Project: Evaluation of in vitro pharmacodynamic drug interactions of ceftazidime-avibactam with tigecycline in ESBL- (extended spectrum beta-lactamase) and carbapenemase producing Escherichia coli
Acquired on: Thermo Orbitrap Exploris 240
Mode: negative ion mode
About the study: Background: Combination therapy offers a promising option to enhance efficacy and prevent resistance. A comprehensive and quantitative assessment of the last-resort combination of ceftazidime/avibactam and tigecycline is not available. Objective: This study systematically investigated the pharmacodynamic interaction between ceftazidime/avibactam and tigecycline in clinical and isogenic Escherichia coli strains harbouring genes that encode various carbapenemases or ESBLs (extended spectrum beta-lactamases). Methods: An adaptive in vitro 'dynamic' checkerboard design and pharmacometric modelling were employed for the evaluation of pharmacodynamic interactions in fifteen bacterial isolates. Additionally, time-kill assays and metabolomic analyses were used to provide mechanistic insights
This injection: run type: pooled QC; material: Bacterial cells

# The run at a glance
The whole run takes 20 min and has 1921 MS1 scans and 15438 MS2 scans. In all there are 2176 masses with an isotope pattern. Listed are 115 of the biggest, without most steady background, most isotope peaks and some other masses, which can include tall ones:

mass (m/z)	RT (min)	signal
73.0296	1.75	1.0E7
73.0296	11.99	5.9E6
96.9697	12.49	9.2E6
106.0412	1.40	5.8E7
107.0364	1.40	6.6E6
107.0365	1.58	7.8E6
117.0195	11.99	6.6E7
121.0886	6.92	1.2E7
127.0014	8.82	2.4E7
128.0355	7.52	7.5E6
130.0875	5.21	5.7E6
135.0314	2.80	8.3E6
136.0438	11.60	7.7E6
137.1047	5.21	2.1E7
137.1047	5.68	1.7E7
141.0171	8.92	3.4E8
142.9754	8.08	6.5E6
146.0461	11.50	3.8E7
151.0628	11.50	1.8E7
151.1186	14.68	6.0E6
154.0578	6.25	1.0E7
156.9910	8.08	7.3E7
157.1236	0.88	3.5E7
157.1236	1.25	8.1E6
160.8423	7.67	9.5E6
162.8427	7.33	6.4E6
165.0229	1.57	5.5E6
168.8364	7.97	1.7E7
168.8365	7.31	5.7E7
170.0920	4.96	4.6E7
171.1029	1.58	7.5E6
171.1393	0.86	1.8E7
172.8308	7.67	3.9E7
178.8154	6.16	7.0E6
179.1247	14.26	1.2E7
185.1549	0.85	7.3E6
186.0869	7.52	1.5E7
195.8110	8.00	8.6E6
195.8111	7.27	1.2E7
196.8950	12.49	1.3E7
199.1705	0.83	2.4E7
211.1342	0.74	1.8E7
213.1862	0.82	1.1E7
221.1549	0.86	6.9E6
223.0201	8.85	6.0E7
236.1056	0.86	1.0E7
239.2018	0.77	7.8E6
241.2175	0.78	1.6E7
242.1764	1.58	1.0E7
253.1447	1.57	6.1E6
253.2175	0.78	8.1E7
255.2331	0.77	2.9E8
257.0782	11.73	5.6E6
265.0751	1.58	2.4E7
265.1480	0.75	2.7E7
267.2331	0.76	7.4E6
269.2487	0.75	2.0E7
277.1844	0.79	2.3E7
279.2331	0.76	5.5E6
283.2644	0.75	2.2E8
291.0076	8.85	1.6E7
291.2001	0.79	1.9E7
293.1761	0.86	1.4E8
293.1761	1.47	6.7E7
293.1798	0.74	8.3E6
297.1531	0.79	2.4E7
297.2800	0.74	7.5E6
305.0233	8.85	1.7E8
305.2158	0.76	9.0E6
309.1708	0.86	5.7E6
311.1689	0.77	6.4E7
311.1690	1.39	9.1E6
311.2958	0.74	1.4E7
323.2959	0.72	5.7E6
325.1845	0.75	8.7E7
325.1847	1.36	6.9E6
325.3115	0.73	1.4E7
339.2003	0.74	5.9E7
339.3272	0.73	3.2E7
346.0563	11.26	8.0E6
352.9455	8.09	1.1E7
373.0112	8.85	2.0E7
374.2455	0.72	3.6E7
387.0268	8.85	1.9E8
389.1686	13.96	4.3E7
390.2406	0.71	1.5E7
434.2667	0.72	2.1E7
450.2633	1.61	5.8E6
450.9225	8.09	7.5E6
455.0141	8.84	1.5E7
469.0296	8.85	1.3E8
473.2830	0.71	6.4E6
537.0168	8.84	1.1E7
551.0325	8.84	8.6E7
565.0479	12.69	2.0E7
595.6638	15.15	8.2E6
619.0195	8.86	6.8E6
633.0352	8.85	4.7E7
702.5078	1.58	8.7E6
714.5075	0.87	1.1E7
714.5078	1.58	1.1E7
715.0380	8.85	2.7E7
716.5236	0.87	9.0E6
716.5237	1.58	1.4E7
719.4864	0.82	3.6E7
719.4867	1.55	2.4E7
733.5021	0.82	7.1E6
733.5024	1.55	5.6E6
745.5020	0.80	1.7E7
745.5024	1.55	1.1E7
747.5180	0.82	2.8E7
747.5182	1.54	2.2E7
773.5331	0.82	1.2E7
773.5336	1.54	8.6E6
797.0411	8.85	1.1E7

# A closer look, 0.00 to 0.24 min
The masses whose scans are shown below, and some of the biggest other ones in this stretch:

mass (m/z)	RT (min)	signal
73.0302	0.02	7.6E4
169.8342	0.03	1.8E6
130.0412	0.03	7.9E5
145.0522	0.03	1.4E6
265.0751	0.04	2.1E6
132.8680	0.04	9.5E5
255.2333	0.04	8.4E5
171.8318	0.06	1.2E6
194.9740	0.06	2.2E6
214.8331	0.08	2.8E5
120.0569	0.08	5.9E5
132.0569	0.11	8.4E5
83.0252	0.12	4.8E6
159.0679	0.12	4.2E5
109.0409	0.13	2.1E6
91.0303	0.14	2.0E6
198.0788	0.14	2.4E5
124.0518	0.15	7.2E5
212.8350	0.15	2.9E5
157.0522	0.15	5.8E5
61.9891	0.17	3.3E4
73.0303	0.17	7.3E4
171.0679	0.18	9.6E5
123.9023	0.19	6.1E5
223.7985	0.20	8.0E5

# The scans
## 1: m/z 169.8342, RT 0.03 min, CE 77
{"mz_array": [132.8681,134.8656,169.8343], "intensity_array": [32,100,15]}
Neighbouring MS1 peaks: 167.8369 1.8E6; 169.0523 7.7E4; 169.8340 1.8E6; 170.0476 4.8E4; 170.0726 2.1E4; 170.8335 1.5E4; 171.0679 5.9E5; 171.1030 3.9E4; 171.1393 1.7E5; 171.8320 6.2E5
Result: Likely inorganic or metal-containing ion. This scan alone may not settle the call. Estimated probability 0.76.

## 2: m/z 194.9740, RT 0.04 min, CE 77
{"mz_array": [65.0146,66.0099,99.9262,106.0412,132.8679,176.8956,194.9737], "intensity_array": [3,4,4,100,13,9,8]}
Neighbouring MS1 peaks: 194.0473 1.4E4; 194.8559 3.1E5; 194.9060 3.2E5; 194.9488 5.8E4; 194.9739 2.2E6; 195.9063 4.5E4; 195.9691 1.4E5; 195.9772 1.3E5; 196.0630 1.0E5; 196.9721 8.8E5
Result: Likely inorganic or metal-containing ion. This scan alone may not settle the call. Estimated probability 0.78.

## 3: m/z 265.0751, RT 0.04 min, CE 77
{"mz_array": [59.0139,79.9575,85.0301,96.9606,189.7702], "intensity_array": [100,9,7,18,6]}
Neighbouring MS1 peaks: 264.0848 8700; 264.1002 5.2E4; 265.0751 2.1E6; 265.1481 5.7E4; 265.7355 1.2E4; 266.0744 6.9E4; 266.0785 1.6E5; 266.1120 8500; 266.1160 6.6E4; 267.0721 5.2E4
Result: Best ion formula, uncertain: C10H17O6S-. This scan alone may not settle the call. Estimated probability 0.87.
Annotated peaks:
- 59.0139 C2H3O2-
- 85.0301 C4H5O2-
- 96.9606 HO4S-

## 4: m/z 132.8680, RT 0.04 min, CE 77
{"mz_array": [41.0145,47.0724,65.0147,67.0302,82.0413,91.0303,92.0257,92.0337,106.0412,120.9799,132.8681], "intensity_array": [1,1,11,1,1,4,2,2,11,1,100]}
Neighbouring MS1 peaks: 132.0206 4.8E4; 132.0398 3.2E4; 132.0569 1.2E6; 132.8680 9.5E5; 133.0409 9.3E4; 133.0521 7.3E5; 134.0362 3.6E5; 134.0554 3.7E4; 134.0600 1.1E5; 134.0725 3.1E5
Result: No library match. No formula scored well.

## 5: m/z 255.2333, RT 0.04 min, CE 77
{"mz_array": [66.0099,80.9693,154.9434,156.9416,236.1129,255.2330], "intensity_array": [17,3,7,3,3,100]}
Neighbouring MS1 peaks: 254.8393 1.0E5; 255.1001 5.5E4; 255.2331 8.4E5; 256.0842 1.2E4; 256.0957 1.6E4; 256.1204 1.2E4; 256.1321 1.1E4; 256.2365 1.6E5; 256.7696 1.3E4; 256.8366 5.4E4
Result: The ion is C16H31O2-.

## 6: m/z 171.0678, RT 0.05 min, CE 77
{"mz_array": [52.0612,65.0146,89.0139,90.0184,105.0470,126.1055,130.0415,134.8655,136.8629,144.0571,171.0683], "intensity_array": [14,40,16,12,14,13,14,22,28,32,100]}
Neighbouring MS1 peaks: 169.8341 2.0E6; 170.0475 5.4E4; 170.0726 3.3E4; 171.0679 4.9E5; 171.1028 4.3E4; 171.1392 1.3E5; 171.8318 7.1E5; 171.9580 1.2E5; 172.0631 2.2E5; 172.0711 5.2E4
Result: The ion is C9H7N4-. This scan alone may not settle the call.

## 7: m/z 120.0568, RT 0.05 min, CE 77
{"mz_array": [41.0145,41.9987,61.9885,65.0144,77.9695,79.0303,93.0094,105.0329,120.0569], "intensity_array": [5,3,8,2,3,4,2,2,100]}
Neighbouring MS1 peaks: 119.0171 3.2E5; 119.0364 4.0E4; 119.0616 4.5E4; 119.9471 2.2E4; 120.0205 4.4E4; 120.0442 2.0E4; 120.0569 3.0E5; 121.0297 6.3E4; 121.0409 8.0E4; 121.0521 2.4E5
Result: The ion is C6H6N3-.

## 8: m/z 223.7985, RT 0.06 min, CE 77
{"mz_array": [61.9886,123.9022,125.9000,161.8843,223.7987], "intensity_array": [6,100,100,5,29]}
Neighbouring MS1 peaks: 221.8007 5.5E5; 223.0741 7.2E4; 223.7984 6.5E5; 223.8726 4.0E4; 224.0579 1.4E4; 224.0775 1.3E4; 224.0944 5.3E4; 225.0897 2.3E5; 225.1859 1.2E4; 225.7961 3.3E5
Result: Likely inorganic or metal-containing ion. Estimated probability 0.80.

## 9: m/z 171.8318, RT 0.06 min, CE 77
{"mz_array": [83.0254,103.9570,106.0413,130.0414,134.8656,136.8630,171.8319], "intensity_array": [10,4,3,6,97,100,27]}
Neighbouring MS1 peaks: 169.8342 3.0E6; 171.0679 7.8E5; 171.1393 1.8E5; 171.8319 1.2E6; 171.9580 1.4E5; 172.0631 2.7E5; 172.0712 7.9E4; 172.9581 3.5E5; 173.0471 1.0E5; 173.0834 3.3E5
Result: Likely inorganic or metal-containing ion. This scan alone may not settle the call. Estimated probability 0.78.

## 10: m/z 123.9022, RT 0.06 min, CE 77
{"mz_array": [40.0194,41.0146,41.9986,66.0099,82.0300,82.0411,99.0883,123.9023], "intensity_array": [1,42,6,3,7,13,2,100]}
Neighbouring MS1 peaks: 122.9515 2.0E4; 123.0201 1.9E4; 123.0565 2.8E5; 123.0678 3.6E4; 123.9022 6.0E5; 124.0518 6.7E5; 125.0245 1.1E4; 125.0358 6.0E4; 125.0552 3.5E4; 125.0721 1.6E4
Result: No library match. No formula scored well. The spectrum may be mixed.

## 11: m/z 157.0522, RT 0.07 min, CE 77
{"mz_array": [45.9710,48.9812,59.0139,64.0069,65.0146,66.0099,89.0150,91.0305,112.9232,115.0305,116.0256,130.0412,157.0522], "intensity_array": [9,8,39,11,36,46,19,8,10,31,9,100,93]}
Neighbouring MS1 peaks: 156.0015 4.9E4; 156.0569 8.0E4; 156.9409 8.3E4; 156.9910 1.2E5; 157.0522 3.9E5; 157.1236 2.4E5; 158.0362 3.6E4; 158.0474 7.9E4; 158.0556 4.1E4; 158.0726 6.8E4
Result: Likely formula C8H6N4 ([M-H]-, ion C8H5N4-). Estimated probability 0.88. The spectrum may be mixed.
Annotated peaks:
- 64.0069 C3N2-•
- 65.0146 C3HN2- (C5H4N2 lost)
- 91.0305 C5H3N2- (C3H2N2 lost)
- 130.0412 C7H4N3- (HCN lost)
- 157.0522 precursor

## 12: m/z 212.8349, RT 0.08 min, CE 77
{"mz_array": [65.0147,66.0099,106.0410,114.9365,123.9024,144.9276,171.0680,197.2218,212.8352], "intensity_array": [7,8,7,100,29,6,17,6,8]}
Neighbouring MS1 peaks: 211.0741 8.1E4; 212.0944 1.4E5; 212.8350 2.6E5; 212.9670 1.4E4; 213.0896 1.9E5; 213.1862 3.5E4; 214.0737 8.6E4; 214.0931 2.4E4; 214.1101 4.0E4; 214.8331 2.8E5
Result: Likely inorganic or metal-containing ion. Estimated probability 0.80. The spectrum may be mixed.

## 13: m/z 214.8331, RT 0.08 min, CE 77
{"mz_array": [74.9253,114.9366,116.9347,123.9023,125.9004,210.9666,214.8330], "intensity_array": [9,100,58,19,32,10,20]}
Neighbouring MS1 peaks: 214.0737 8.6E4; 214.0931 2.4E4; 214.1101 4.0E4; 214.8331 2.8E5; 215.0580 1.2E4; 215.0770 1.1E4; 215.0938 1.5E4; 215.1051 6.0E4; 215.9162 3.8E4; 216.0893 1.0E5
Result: Likely inorganic or metal-containing ion. Estimated probability 0.80.

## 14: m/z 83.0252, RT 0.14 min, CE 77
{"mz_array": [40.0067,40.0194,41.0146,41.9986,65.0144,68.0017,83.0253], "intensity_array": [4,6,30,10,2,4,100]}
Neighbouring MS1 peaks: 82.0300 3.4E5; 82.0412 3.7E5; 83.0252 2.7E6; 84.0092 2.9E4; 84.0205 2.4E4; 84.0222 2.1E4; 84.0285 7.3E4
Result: The ion is C3H3N2O-. Estimated probability 1.00.
Annotated peaks:
- 40.0194 C2H2N- (HNCO lost)
- 41.9986 CNO- (C2H3N lost)
- 65.0144 C3HN2- (H2O lost)
- 68.0017 C2N2O-•
- 83.0253 precursor

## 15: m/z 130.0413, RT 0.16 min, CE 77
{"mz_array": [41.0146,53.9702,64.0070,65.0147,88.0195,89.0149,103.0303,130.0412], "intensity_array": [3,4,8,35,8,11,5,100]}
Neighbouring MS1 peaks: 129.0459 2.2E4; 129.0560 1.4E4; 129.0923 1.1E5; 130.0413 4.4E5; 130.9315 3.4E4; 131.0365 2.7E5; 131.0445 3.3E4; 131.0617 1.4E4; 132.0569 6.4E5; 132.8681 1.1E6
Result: The ion is C7H4N3-. Estimated probability 1.00.
Annotated peaks:
- 64.0070 C3N2-•
- 65.0147 C3HN2- (C4H3N lost)
- 130.0412 precursor

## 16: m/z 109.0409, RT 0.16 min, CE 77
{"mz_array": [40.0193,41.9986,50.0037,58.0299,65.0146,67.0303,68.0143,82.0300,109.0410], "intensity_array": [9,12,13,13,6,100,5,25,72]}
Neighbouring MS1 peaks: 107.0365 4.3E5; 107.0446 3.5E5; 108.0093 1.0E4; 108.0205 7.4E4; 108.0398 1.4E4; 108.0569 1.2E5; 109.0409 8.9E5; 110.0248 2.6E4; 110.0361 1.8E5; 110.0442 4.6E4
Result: The ion is C5H5N2O-. Estimated probability 1.00.
Annotated peaks:
- 40.0193 C2H2N- (C3H3NO lost)
- 41.9986 CNO- (C4H5N lost)
- 50.0037 C3N- (C2H5NO lost)
- 65.0146 C3HN2- (C2H4O lost)
- 67.0303 C3H3N2- (C2H2O lost)
- 68.0143 C3H2NO- (C2H3N lost)
- 82.0300 C4H4NO- (HCN lost)
- 109.0410 precursor

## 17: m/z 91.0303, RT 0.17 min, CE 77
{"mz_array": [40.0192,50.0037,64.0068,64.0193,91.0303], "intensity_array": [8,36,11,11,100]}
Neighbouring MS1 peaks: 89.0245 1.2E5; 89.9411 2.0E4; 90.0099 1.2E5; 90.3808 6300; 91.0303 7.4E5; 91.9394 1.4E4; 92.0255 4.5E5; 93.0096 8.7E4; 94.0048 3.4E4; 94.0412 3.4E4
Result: The ion is C5H3N2-. Estimated probability 1.00.
Annotated peaks:
- 50.0037 C3N- (C2H3N lost)
- 64.0068 C3N2-•
- 64.0193 C4H2N- (HCN lost)
- 91.0303 precursor

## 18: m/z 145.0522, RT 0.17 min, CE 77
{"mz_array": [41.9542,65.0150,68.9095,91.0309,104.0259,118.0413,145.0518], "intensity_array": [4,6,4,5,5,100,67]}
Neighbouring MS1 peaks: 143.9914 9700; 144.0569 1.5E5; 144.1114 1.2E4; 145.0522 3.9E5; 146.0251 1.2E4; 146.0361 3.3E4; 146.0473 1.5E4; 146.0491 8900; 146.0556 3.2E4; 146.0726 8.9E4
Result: Likely formula C7H6N4 ([M-H]-, ion C7H5N4-). Estimated probability 0.96.
Annotated peaks:
- 65.0150 C3HN2- (C4H4N2 lost)
- 91.0309 C5H3N2- (C2H2N2 lost)
- 118.0413 C6H4N3- (HCN lost)
- 145.0518 precursor

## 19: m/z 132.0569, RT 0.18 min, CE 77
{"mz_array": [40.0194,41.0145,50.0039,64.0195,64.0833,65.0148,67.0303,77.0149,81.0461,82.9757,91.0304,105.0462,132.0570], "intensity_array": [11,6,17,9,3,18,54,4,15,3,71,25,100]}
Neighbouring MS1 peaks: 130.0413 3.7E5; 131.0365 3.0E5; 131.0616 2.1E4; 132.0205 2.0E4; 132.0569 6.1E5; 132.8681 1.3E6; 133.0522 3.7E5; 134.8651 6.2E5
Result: The ion is C7H6N3-. Estimated probability 1.00.
Annotated peaks:
- 40.0194 C2H2N- (C5H4N2 lost)
- 50.0039 C3N- (C4H6N2 lost)
- 64.0195 C4H2N- (C3H4N2 lost)
- 65.0148 C3HN2- (C4H5N lost)
- 67.0303 C3H3N2- (C4H3N lost)
- 77.0149 C4HN2- (C3H5N lost)
- 91.0304 C5H3N2- (C2H3N lost)
- 105.0462 C6H5N2- (HCN lost)
- 132.0570 precursor

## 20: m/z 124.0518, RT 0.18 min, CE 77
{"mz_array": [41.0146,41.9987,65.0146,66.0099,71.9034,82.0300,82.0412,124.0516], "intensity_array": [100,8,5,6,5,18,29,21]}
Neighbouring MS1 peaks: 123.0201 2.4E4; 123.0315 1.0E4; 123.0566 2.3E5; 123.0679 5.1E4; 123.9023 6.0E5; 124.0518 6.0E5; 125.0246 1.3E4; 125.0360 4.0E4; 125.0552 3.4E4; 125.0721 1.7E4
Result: Likely formula C5H7N3O ([M-H]-, ion C5H6N3O-). Estimated probability 0.99.
Annotated peaks:
- 41.9987 CNO- (C4H6N2 lost)
- 65.0146 C3HN2- (C2H5NO lost)
- 82.0300 C4H4NO- (CH2N2 lost)
- 82.0412 C3H4N3- (C2H2O lost)
- 124.0516 precursor
Chance of each structure for C5H7N3O [M-H]-:
- CC1=NC(=N)NC(=O)C1 (in silico) 0.06
- 6-amino-2-imino-3H-pyridin-4-ol, N=C1CC(O)=CC(N)=N1 0.04
- something else 0.90

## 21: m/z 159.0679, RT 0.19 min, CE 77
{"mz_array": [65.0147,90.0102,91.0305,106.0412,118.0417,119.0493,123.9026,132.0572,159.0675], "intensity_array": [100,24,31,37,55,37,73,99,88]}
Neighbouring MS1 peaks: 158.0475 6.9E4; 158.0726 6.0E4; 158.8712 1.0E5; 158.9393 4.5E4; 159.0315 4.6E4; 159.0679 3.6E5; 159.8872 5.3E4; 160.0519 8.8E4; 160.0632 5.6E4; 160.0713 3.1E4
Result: Likely formula C8H8N4 ([M-H]-, ion C8H7N4-). Estimated probability 0.97.
Annotated peaks:
- 65.0147 C3HN2- (C5H6N2 lost)
- 90.0102 C4N3- (C4H7N lost)
- 91.0305 C5H3N2- (C3H4N2 lost)
- 106.0412 C5H4N3- (C3H3N lost)
- 118.0417 C6H4N3- (C2H3N lost)
- 119.0493 C6H5N3-•
- 132.0572 C7H6N3- (HCN lost)
- 159.0675 precursor

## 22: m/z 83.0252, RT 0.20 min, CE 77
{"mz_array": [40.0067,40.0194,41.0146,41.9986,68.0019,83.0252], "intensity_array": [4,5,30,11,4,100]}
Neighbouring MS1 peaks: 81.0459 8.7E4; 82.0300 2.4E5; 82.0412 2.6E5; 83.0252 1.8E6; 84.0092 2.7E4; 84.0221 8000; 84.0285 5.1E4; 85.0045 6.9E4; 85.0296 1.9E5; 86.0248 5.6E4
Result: The ion is C3H3N2O-. Estimated probability 1.00.
Annotated peaks:
- 40.0194 C2H2N- (HNCO lost)
- 41.9986 CNO- (C2H3N lost)
- 68.0019 C2N2O-•
- 83.0252 precursor

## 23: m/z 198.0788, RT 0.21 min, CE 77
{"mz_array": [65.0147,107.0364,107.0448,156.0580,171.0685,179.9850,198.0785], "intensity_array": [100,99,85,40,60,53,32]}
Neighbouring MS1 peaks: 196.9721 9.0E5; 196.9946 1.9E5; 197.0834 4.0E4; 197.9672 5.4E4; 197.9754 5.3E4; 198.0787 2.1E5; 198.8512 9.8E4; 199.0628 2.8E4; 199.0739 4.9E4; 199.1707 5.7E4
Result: Likely formula C10H9N5 ([M-H]-, ion C10H8N5-). Estimated probability 0.92.
Annotated peaks:
- 65.0147 C3HN2-
- 107.0364 C4H3N4- (C6H5N lost)
- 171.0685 C9H7N4- (HCN lost)
- 198.0785 precursor

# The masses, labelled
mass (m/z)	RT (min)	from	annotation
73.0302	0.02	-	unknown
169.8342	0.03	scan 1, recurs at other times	probably an inorganic or metal-containing ion (perhaps background, or a peak's tail)
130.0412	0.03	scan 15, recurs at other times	C7H4N3- (perhaps background, or a peak's tail)
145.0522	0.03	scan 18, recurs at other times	probably C7H6N4 [M-H]- (perhaps background, or a peak's tail)
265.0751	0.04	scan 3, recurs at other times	tentatively C10H17O6S- (perhaps background, or a peak's tail)
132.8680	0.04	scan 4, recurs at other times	unknown (perhaps background, or a peak's tail)
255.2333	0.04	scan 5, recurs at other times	probably C16H31O2- (perhaps background, or a peak's tail)
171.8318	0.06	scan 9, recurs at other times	probably an inorganic or metal-containing ion (perhaps background, or a peak's tail)
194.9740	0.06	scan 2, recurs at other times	probably an inorganic or metal-containing ion (perhaps background, or a peak's tail)
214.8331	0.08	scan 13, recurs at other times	probably an inorganic or metal-containing ion (perhaps background, or a peak's tail)
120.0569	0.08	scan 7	probably C6H6N3-
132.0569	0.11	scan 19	C7H6N3-
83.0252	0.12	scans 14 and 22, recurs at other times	C3H3N2O- (perhaps background, or a peak's tail)
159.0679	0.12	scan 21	probably C8H8N4 [M-H]-
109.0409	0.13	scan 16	C5H5N2O-
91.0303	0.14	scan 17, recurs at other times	C5H3N2- (perhaps background, or a peak's tail)
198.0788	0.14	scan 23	probably C10H9N5 [M-H]-
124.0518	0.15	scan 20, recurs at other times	probably C5H7N3O [M-H]- (perhaps background, or a peak's tail)
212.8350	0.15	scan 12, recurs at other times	probably an inorganic or metal-containing ion (perhaps background, or a peak's tail)
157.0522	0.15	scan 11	probably C8H6N4 [M-H]- (the spectrum may be mixed)
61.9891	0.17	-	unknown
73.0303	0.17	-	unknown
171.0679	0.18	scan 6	probably C9H7N4-
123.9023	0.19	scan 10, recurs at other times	unknown (perhaps background, or a peak's tail)
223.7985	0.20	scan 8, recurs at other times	probably an inorganic or metal-containing ion (perhaps background, or a peak's tail)